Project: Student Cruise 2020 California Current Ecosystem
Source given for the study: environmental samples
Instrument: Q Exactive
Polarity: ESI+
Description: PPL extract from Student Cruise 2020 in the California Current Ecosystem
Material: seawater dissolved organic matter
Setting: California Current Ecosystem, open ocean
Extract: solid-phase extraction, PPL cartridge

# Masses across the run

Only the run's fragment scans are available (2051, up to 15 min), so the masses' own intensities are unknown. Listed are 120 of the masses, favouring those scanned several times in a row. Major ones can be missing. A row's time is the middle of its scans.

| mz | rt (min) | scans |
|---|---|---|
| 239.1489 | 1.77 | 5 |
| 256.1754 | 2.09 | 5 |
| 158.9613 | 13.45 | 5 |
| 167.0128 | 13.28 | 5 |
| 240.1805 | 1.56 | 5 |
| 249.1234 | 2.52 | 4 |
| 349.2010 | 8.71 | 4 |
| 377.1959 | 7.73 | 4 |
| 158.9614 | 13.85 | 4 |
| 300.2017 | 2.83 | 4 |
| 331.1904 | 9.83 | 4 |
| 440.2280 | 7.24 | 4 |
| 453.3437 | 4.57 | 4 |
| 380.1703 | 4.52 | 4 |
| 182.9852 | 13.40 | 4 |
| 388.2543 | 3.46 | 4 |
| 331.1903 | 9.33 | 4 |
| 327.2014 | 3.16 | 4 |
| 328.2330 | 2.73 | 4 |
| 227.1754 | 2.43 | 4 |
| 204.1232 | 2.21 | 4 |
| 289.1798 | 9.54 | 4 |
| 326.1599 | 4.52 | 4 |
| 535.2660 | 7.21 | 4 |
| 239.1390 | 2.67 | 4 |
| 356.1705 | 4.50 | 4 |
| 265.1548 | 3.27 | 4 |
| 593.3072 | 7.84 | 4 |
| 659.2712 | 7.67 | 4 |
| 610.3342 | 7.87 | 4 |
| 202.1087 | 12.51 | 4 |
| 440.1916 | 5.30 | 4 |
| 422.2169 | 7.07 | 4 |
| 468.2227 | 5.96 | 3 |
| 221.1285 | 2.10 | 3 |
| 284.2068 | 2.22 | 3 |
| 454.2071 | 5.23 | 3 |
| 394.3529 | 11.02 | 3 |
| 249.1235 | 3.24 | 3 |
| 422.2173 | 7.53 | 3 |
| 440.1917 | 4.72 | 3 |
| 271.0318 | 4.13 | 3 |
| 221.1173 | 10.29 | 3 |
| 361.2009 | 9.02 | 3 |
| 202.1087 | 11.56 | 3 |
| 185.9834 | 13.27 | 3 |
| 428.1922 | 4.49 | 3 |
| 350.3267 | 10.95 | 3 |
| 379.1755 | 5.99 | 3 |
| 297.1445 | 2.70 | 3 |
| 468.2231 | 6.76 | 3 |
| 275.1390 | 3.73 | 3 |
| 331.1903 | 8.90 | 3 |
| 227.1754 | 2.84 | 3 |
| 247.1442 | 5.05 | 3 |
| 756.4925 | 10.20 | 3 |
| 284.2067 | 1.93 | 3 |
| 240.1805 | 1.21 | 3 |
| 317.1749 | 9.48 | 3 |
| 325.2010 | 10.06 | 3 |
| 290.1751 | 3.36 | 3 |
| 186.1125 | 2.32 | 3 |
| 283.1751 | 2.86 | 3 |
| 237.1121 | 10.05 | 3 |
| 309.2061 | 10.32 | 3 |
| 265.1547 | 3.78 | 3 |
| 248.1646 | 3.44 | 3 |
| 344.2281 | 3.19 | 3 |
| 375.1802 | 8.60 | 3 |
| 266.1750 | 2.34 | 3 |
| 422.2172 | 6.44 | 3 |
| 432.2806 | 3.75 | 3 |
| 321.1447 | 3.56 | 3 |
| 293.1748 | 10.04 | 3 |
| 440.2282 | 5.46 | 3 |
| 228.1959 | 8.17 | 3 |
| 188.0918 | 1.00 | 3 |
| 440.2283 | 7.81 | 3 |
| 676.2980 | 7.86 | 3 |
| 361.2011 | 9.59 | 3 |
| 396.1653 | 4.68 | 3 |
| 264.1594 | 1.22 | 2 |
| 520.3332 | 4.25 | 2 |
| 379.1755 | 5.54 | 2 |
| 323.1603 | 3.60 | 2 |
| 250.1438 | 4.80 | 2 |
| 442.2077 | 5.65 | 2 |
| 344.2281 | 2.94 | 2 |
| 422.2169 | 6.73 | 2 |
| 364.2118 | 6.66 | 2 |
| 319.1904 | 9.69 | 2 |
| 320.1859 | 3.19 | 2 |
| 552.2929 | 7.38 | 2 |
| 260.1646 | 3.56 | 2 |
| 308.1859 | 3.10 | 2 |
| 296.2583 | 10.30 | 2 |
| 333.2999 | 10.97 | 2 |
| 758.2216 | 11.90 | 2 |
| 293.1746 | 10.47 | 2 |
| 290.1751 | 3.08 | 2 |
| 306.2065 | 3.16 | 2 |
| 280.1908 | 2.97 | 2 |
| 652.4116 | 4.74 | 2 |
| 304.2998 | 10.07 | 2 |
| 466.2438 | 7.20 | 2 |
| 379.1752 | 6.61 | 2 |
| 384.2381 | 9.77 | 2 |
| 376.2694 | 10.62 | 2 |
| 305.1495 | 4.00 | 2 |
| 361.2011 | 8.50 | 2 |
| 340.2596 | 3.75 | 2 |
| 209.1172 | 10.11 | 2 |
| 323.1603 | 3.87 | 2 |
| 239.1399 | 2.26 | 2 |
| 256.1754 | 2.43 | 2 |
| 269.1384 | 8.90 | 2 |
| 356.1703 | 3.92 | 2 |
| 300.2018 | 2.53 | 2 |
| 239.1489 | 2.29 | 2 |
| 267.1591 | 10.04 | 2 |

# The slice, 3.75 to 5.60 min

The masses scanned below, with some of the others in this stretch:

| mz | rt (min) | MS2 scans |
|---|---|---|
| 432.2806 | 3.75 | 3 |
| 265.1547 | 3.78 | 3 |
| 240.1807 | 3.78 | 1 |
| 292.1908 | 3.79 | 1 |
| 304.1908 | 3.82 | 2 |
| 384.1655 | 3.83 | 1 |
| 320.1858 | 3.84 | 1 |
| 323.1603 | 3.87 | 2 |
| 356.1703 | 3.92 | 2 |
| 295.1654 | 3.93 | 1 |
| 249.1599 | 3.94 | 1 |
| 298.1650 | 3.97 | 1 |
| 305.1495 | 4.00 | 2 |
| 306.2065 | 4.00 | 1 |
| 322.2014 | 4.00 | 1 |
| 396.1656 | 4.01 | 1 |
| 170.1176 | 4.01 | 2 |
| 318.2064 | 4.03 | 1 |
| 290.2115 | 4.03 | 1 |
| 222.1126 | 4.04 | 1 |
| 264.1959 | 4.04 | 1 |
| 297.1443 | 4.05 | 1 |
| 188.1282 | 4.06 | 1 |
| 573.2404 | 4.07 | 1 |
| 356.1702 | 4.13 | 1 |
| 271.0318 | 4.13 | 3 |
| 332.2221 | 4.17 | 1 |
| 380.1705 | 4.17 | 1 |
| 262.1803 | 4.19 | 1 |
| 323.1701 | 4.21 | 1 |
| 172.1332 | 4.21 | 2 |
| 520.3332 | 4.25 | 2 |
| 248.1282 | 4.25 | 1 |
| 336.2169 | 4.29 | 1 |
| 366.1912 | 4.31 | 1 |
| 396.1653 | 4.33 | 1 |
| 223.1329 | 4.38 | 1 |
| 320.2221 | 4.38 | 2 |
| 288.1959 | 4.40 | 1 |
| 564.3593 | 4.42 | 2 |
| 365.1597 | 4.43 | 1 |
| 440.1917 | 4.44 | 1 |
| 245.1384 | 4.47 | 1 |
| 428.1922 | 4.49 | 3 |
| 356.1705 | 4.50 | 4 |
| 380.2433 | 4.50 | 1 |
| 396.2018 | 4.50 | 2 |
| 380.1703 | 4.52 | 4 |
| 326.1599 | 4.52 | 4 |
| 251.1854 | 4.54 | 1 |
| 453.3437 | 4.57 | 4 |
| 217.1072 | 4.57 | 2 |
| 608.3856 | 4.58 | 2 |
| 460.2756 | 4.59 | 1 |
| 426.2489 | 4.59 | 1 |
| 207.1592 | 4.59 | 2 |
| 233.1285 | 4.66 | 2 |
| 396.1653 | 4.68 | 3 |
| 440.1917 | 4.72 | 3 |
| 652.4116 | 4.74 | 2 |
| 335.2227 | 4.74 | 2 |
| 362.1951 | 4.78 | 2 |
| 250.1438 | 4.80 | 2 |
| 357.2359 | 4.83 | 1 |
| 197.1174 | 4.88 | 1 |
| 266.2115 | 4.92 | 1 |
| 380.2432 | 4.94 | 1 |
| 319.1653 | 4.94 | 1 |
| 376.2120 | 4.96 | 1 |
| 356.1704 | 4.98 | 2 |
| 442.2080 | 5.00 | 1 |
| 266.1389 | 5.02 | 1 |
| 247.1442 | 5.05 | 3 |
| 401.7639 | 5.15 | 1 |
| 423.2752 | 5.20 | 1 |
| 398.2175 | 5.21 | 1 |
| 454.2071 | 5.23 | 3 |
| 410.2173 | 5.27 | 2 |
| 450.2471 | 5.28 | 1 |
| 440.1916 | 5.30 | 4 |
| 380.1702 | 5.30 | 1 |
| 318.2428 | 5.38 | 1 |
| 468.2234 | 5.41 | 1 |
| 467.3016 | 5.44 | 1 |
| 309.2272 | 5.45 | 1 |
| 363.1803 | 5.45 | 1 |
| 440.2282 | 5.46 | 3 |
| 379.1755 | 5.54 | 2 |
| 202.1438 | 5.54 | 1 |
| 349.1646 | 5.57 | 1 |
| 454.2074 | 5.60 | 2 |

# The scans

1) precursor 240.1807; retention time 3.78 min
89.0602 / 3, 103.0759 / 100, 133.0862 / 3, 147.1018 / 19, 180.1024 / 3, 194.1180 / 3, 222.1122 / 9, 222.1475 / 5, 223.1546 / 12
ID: [M+NH4]+ of C10H22O5: Tetraglyme, COCCOCCOCCOCCOC. Likely class: Organooxygen compounds.
Annotated peaks:
  103.0759: C5H11O2+ from *CCOCCOC
  147.1018: C7H15O3+ from *CCOCCOCCOC
  223.1546: C10H23O5+
Candidates for C10H22O5 [M+NH4]+, with the chance of each:
  Tetraglyme, COCCOCCOCCOCCOC (0.92)
  other (0.08)

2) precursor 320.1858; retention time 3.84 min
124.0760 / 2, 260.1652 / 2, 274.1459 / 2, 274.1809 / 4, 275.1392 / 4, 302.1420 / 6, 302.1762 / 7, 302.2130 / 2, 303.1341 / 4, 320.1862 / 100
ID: Composition C18H26NO4+; not identified further.
Annotated peaks:
  124.0760: C7H10NO+
  260.1652: C16H22NO2+
  274.1809: C17H24NO2+
  302.1762: C18H24NO3+
  320.1862: precursor

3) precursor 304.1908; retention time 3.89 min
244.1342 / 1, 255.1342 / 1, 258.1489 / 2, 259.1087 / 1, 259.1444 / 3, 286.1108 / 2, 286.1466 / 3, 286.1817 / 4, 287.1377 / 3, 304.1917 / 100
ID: Ion formula probably C18H26NO3+.
Annotated peaks:
  244.1342: C15H18NO2+
  258.1489: C16H20NO2+
  286.1817: C18H24NO2+
  304.1917: precursor

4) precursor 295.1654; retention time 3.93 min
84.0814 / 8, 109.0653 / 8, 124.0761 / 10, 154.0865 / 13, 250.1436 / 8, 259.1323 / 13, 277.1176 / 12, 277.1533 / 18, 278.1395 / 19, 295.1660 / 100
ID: Likely formula C15H22N2O4 ([M+H]+, ion C15H23N2O4+).
Annotated peaks:
  84.0814: C5H10N+
  109.0653: C7H9O+
  124.0761: C7H10NO+
  154.0865: C8H12NO2+
  250.1436: C14H20NO3+
  278.1395: C15H20NO4+
  295.1660: precursor

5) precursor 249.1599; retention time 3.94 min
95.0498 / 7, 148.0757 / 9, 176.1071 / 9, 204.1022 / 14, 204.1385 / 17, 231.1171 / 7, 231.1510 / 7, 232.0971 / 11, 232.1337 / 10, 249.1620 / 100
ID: Ion formula probably C14H21N2O2+.
Annotated peaks:
  95.0498: C6H7O+
  148.0757: C9H10NO+
  176.1071: C11H14NO+
  204.1022: C12H14NO2+
  204.1385: C13H18NO+
  232.1337: C14H18NO2+
  249.1620: precursor

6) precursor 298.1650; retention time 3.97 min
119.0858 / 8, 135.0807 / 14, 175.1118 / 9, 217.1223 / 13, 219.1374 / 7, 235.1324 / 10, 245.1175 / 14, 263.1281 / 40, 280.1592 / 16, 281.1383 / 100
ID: Likely formula C15H20O5 ([M+NH4]+, ion C15H24NO5+).
Annotated peaks:
  119.0858: C9H11+
  135.0807: C9H11O+
  175.1118: C12H15O+
  217.1223: C14H17O2+
  245.1175: C15H17O3+
  263.1281: C15H19O4+
  281.1383: C15H21O5+

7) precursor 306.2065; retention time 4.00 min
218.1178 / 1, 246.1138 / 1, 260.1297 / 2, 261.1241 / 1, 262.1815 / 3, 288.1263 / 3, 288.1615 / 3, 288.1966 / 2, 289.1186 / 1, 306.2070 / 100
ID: Likely formula C18H27NO3 ([M+H]+, ion C18H28NO3+).
Annotated peaks:
  218.1178: C13H16NO2+
  262.1815: C16H24NO2+
  288.1966: C18H26NO2+
  306.2070: precursor

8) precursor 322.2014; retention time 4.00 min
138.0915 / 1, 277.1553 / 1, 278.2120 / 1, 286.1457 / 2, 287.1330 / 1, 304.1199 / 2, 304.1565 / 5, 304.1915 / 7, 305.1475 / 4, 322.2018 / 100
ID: Ion formula probably C18H28NO4+.
Annotated peaks:
  138.0915: C8H12NO+
  278.2120: C17H28NO2+
  304.1915: C18H26NO3+
  322.2018: precursor

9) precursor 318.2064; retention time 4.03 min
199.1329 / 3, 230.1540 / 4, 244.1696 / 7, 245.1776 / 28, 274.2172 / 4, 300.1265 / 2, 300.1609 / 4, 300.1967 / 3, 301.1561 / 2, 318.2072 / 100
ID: Composition C19H28NO3+; not identified further.
Annotated peaks:
  199.1329: C11H19O3+
  230.1540: C15H20NO+
  244.1696: C16H22NO+
  245.1776: C16H23NO+•
  274.2172: C18H28NO+
  300.1967: C19H26NO2+
  318.2072: precursor

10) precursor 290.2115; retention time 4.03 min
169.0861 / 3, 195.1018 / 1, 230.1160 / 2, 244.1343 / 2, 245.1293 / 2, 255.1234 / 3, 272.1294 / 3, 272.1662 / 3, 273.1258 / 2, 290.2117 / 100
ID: Ion formula probably C18H28NO2+.

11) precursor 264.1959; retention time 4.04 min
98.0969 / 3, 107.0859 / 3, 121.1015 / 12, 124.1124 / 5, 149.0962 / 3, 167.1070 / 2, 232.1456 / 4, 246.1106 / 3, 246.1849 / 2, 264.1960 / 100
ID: Composition C16H26NO2+; not identified further.
Annotated peaks:
  98.0969: C6H12N+
  107.0859: C8H11+
  121.1015: C9H13+
  124.1124: C8H14N+
  149.0962: C10H13O+
  167.1070: C10H15O2+
  232.1456: C15H20O2+•
  264.1960: precursor

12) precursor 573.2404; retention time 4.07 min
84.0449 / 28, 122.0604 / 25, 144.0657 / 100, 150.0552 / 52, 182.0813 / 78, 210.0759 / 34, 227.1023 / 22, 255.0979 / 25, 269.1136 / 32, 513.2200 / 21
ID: Composition C24H37N4O12+; not identified further. Likely class: Carboxylic acids and derivatives.
Annotated peaks:
  84.0449: C4H6NO+
  122.0604: C7H8NO+
  144.0657: C6H10NO3+
  150.0552: C8H8NO2+
  182.0813: C9H12NO3+
  210.0759: C10H12NO4+
  255.0979: C11H15N2O5+
  269.1136: C12H17N2O5+
  513.2200: C22H33N4O10+

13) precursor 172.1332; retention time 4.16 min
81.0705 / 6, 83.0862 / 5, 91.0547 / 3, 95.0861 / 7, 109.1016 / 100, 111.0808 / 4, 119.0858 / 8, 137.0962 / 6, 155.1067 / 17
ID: Likely formula C9H14O2 ([M+NH4]+, ion C9H18NO2+).
Annotated peaks:
  81.0705: C6H9+
  83.0862: C6H11+
  95.0861: C7H11+
  109.1016: C8H13+
  111.0808: C7H11O+
  119.0858: C9H11+
  137.0962: C9H13O+
  155.1067: C9H15O2+

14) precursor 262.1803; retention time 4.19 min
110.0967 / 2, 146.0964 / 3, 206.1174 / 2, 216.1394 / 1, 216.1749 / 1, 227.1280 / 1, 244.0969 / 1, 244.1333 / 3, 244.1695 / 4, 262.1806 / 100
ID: Composition C16H24NO2+; not identified further.
Annotated peaks:
  110.0967: C7H12N+
  146.0964: C10H12N+
  206.1174: C12H16NO2+
  216.1394: C14H18NO+
  216.1749: C15H22N+
  244.1695: C16H22NO+
  262.1806: precursor

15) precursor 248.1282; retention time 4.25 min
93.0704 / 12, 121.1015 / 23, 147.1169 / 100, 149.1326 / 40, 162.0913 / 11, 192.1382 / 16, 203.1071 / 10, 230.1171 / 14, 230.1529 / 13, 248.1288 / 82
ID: Composition C14H18NO3+; not identified further.
Annotated peaks:
  93.0704: C7H9+
  121.1015: C9H13+
  147.1169: C11H15+
  149.1326: C11H17+
  162.0913: C10H12NO+
  192.1382: C12H18NO+
  203.1071: C13H15O2+
  248.1288: precursor

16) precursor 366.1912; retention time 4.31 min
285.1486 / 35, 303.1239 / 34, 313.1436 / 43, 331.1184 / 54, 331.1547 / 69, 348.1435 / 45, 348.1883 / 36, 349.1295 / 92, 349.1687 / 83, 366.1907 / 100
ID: Composition C19H28NO6+; not identified further. This scan alone may not settle the call.

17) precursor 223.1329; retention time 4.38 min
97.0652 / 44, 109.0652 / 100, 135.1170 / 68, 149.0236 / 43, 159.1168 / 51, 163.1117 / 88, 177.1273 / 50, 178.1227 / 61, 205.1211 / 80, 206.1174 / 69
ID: Mass differences fit CH2O2 to 177.1273, C2H4O2 to 163.1117, CH2O2 + H2O to 159.1168. Low-mass fragments fit 135.1170 C10H15+, 109.0652 C7H9O+, 97.0652 C6H9O+.

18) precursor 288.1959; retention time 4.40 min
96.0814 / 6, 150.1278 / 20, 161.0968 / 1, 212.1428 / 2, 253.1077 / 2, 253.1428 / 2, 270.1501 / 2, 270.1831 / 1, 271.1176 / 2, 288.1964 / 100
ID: Composition C18H26NO2+; not identified further.
Annotated peaks:
  96.0814: C6H10N+
  150.1278: C10H16N+
  161.0968: C11H13O+
  288.1964: precursor

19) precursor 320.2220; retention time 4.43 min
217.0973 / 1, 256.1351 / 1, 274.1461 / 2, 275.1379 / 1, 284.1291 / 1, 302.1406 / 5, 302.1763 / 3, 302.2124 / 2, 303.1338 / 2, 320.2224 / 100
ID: Ion formula probably C19H30NO3+.

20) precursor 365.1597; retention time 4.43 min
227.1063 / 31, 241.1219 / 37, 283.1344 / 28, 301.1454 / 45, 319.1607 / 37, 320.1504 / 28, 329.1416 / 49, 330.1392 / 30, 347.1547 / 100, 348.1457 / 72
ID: Mass differences fit CH2O2 + H2O to 301.1454.

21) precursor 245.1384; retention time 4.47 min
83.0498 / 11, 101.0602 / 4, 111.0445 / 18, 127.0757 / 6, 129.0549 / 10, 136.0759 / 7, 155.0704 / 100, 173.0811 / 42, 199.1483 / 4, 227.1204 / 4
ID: Composition C12H21O5+; not identified further.
Annotated peaks:
  83.0498: C5H7O+
  111.0445: C6H7O2+
  127.0757: C7H11O2+
  129.0549: C6H9O3+
  155.0704: C8H11O3+
  173.0811: C8H13O4+

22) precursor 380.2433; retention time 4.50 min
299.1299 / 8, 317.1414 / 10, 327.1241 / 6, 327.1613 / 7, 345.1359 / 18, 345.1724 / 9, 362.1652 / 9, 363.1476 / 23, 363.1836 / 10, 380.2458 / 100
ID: Likely calcium adduct ion: CaC15H38N3O5+.

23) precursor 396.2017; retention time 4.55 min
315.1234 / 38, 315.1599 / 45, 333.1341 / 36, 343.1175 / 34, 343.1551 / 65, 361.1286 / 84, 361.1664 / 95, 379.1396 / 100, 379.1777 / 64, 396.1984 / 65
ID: Mass differences fit H2O + NH3 to 361.1664.

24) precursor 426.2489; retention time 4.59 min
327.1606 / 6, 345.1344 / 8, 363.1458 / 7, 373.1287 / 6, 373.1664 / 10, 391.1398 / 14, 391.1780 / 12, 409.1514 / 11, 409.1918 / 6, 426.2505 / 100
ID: Not annotated.

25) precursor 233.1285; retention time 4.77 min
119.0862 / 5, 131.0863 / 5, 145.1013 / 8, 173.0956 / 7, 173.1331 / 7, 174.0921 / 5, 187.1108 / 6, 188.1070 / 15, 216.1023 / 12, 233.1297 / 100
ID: Composition C13H17N2O2+; not identified further.
Annotated peaks:
  119.0862: C9H11+
  131.0863: C10H11+
  174.0921: C11H12NO+
  188.1070: C12H14NO+
  216.1023: C13H14NO2+
  233.1297: precursor

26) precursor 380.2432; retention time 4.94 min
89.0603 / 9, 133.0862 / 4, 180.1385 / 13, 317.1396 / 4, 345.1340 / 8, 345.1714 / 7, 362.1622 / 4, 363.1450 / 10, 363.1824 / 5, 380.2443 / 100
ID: Likely formula C21H33NO5 ([M+H]+, ion C21H34NO5+).

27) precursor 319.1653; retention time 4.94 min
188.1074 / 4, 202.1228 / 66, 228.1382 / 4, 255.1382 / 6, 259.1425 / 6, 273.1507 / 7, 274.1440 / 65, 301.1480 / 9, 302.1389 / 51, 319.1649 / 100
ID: Ion formula probably C17H23N2O4+.
Annotated peaks:
  188.1074: C12H14NO+
  202.1228: C13H16NO+
  228.1382: C15H18NO+
  274.1440: C16H20NO3+
  302.1389: C17H20NO4+
  319.1649: precursor

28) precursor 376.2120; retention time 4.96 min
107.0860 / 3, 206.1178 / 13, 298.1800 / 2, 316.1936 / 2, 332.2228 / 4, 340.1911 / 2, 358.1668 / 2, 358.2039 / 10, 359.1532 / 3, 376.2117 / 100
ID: Composition C21H30NO5+; not identified further.
Annotated peaks:
  107.0860: C8H11+
  206.1178: C12H16NO2+
  332.2228: C20H30NO3+
  340.1911: C21H26NO3+
  376.2117: precursor

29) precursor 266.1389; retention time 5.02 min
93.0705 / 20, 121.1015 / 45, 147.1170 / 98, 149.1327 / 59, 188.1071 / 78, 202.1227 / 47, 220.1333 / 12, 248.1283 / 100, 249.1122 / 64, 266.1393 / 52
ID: Composition C14H20NO4+; not identified further.
Annotated peaks:
  93.0705: C7H9+
  121.1015: C9H13+
  147.1170: C11H15+
  149.1327: C11H17+
  188.1071: C12H14NO+
  202.1227: C13H16NO+
  220.1333: C13H18NO2+
  248.1283: C14H18NO3+
  249.1122: C14H17O4+
  266.1393: precursor

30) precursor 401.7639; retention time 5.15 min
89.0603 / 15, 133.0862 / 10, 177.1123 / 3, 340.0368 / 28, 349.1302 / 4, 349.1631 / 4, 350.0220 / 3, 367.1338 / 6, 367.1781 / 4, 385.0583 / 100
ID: Low-mass fragments fit 89.0603 C4H9O2+. Possible markers: 89.0603 (polyethylene glycol unit).

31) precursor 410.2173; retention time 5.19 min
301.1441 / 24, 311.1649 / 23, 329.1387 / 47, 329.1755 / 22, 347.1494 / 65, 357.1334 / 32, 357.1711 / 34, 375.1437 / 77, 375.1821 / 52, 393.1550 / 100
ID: Likely formula C21H28O7 ([M+NH4]+, ion C21H32NO7+).
Annotated peaks:
  301.1441: C18H21O4+
  311.1649: C20H23O3+
  329.1387: C19H21O5+
  329.1755: C20H25O4+
  347.1494: C19H23O6+
  357.1711: C21H25O5+
  375.1821: C21H27O6+

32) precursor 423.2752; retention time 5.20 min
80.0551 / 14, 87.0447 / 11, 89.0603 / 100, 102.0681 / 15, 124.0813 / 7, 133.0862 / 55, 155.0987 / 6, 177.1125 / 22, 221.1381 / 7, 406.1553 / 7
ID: Low-mass fragments fit 89.0603 C4H9O2+, 87.0447 C4H7O2+. Possible markers: 89.0603 (polyethylene glycol unit). Tentative formulas, best first: C24H39O6+, score 0.14.

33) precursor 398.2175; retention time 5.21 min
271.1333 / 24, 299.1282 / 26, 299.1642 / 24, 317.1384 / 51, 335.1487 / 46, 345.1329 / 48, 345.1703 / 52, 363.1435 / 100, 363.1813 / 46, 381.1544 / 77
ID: Likely formula C20H28O7 ([M+NH4]+, ion C20H32NO7+).
Annotated peaks:
  271.1333: C17H19O3+
  299.1282: C18H19O4+
  299.1642: C19H23O3+
  317.1384: C18H21O5+
  345.1703: C20H25O5+
  363.1813: C20H27O6+

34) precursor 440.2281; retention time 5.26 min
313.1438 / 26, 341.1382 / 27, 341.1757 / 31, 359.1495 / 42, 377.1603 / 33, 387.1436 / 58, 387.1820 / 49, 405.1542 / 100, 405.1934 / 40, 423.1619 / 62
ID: Likely formula C22H30O8 ([M+NH4]+, ion C22H34NO8+).
Annotated peaks:
  313.1438: C19H21O4+
  341.1757: C21H25O4+
  359.1495: C20H23O6+
  377.1603: C20H25O7+
  387.1820: C22H27O6+
  405.1934: C22H29O7+

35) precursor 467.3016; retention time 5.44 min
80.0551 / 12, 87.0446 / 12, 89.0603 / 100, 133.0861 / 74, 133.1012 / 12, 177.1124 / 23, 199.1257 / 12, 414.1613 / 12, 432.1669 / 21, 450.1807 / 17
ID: Low-mass fragments fit 89.0603 C4H9O2+, 87.0446 C4H7O2+. Possible markers: 89.0603 (polyethylene glycol unit). Tentative formulas, best first: C26H43O7+, score 0.20.

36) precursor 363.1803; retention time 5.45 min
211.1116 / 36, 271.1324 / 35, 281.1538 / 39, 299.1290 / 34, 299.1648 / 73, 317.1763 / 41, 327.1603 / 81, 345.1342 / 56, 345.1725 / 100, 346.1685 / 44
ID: Mass differences fit 2 H2O to 327.1603, CH2O2 to 317.1763, CH2O2 + H2O to 299.1648.

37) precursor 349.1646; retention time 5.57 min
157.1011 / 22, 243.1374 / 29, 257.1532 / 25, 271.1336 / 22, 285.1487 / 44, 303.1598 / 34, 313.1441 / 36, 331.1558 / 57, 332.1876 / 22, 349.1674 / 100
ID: Likely formula C19H24O6 ([M+H]+, ion C19H25O6+).
Annotated peaks:
  157.1011: C12H13+
  271.1336: C17H19O3+
  285.1487: C18H21O3+
  303.1598: C18H23O4+
  313.1441: C19H21O4+
  331.1558: C19H23O5+
  349.1674: precursor

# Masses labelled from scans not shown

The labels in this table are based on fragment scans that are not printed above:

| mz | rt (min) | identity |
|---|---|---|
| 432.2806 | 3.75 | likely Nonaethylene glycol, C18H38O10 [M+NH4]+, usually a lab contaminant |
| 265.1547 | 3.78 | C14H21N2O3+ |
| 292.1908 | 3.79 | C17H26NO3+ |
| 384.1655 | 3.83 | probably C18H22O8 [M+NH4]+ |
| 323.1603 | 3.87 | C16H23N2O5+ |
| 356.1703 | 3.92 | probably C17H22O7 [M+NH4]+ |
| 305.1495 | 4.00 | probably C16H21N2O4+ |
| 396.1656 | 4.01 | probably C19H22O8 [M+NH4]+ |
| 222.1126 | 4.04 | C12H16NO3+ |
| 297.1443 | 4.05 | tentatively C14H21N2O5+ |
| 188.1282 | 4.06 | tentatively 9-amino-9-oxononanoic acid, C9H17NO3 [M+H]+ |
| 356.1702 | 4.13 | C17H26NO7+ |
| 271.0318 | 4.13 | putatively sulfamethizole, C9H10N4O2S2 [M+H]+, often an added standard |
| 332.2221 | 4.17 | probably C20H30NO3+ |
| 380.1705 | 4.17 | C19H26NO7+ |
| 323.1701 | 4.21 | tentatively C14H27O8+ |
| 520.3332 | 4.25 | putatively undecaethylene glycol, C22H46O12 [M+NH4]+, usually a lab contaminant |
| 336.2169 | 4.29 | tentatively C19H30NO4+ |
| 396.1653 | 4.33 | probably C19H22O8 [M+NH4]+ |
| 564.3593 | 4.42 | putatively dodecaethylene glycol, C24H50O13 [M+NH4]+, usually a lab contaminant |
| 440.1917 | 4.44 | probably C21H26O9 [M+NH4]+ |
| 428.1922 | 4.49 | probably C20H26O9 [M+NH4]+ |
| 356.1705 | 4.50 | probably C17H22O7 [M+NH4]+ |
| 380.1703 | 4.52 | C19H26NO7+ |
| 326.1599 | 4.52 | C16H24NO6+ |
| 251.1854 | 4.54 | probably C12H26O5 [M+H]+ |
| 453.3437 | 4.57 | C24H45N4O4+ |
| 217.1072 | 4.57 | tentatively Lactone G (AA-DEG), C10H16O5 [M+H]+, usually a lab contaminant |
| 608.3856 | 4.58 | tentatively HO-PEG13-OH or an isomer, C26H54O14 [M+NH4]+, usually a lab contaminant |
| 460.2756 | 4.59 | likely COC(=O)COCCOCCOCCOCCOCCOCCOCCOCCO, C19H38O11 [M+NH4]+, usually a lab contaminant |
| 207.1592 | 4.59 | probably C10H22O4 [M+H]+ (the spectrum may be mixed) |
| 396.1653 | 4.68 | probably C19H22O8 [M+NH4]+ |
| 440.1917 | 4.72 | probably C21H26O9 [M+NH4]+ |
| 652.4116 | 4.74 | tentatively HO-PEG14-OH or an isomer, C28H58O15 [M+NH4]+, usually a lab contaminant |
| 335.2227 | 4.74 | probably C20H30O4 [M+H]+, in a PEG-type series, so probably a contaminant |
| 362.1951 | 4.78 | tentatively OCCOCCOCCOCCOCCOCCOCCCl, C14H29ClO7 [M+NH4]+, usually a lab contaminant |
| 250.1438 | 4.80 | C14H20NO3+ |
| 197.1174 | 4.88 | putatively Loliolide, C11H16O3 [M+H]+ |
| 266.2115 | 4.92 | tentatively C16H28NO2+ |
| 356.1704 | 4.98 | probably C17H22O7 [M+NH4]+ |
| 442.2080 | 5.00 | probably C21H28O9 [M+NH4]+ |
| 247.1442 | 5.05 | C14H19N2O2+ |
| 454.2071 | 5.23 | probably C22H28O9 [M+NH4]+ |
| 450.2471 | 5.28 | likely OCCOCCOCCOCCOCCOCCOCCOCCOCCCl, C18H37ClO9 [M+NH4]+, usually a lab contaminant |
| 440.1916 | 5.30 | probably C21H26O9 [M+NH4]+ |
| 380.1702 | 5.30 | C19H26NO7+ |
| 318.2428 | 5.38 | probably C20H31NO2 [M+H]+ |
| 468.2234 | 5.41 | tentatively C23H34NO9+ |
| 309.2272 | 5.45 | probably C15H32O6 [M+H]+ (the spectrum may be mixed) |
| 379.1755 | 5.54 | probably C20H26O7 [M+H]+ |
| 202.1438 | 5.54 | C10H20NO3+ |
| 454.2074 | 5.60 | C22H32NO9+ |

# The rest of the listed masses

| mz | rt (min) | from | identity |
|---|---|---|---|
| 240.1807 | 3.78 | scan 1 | Tetraglyme, C10H22O5 [M+NH4]+, usually a lab contaminant |
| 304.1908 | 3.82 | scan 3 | tentatively C18H26NO3+ |
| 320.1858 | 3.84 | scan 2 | C18H26NO4+ |
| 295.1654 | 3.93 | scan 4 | probably C15H22N2O4 [M+H]+ |
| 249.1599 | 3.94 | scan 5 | tentatively C14H21N2O2+ |
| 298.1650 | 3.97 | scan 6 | probably C15H20O5 [M+NH4]+ |
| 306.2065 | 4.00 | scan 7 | probably C18H27NO3 [M+H]+ |
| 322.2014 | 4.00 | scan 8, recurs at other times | tentatively C18H28NO4+ (perhaps background, or a peak's tail) |
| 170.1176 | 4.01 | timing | probably [M+H-H2O]+ of the molecule that gives 188.1282 (tentatively 9-amino-9-oxononanoic acid) |
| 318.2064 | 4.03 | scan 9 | C19H28NO3+ |
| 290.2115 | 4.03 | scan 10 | tentatively C18H28NO2+ |
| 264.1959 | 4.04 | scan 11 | C16H26NO2+ |
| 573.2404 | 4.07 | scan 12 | C24H37N4O12+ |
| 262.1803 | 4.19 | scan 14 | C16H24NO2+ |
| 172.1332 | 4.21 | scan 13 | probably C9H14O2 [M+NH4]+ |
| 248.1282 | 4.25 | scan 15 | C14H18NO3+ |
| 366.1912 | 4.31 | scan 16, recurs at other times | probably C19H28NO6+ (perhaps background, or a peak's tail) |
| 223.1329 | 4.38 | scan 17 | no label |
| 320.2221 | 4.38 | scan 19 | tentatively C19H30NO3+ |
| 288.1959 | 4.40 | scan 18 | C18H26NO2+ |
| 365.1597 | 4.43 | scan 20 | no label |
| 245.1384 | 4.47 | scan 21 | C12H21O5+ |
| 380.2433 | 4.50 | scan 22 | probably a calcium adduct ion |
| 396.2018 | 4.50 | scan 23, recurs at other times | no label (perhaps background, or a peak's tail) |
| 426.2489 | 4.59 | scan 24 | no label |
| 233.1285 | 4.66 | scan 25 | C13H17N2O2+ |
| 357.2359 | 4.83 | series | likely an ethoxylated polymer, in a series 44.026 Da apart in neutral mass |
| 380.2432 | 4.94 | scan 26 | probably C21H33NO5 [M+H]+ |
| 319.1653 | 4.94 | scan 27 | tentatively C17H23N2O4+ |
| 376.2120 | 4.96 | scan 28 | C21H30NO5+ |
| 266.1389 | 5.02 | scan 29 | C14H20NO4+ |
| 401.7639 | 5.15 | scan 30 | no label |
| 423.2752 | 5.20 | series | likely an ethoxylated polymer, in a series 44.026 Da apart in neutral mass |
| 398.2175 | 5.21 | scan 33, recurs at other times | probably C20H28O7 [M+NH4]+ (perhaps background, or a peak's tail) |
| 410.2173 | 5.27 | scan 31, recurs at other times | probably C21H28O7 [M+NH4]+ (perhaps background, or a peak's tail) |
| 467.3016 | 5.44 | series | likely an ethoxylated polymer, in a series 44.026 Da apart in neutral mass |
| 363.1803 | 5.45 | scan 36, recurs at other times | no label (perhaps background, or a peak's tail) |
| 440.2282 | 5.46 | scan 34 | probably C22H30O8 [M+NH4]+ |
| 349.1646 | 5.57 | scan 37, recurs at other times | probably C19H24O6 [M+H]+ (perhaps background, or a peak's tail) |

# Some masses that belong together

- At 4.06 min, 2 masses probably come from one molecule, tentatively 9-amino-9-oxononanoic acid (C9H17NO3): 188.1282 [M+H]+ and 170.1176 [M+H-H2O]+.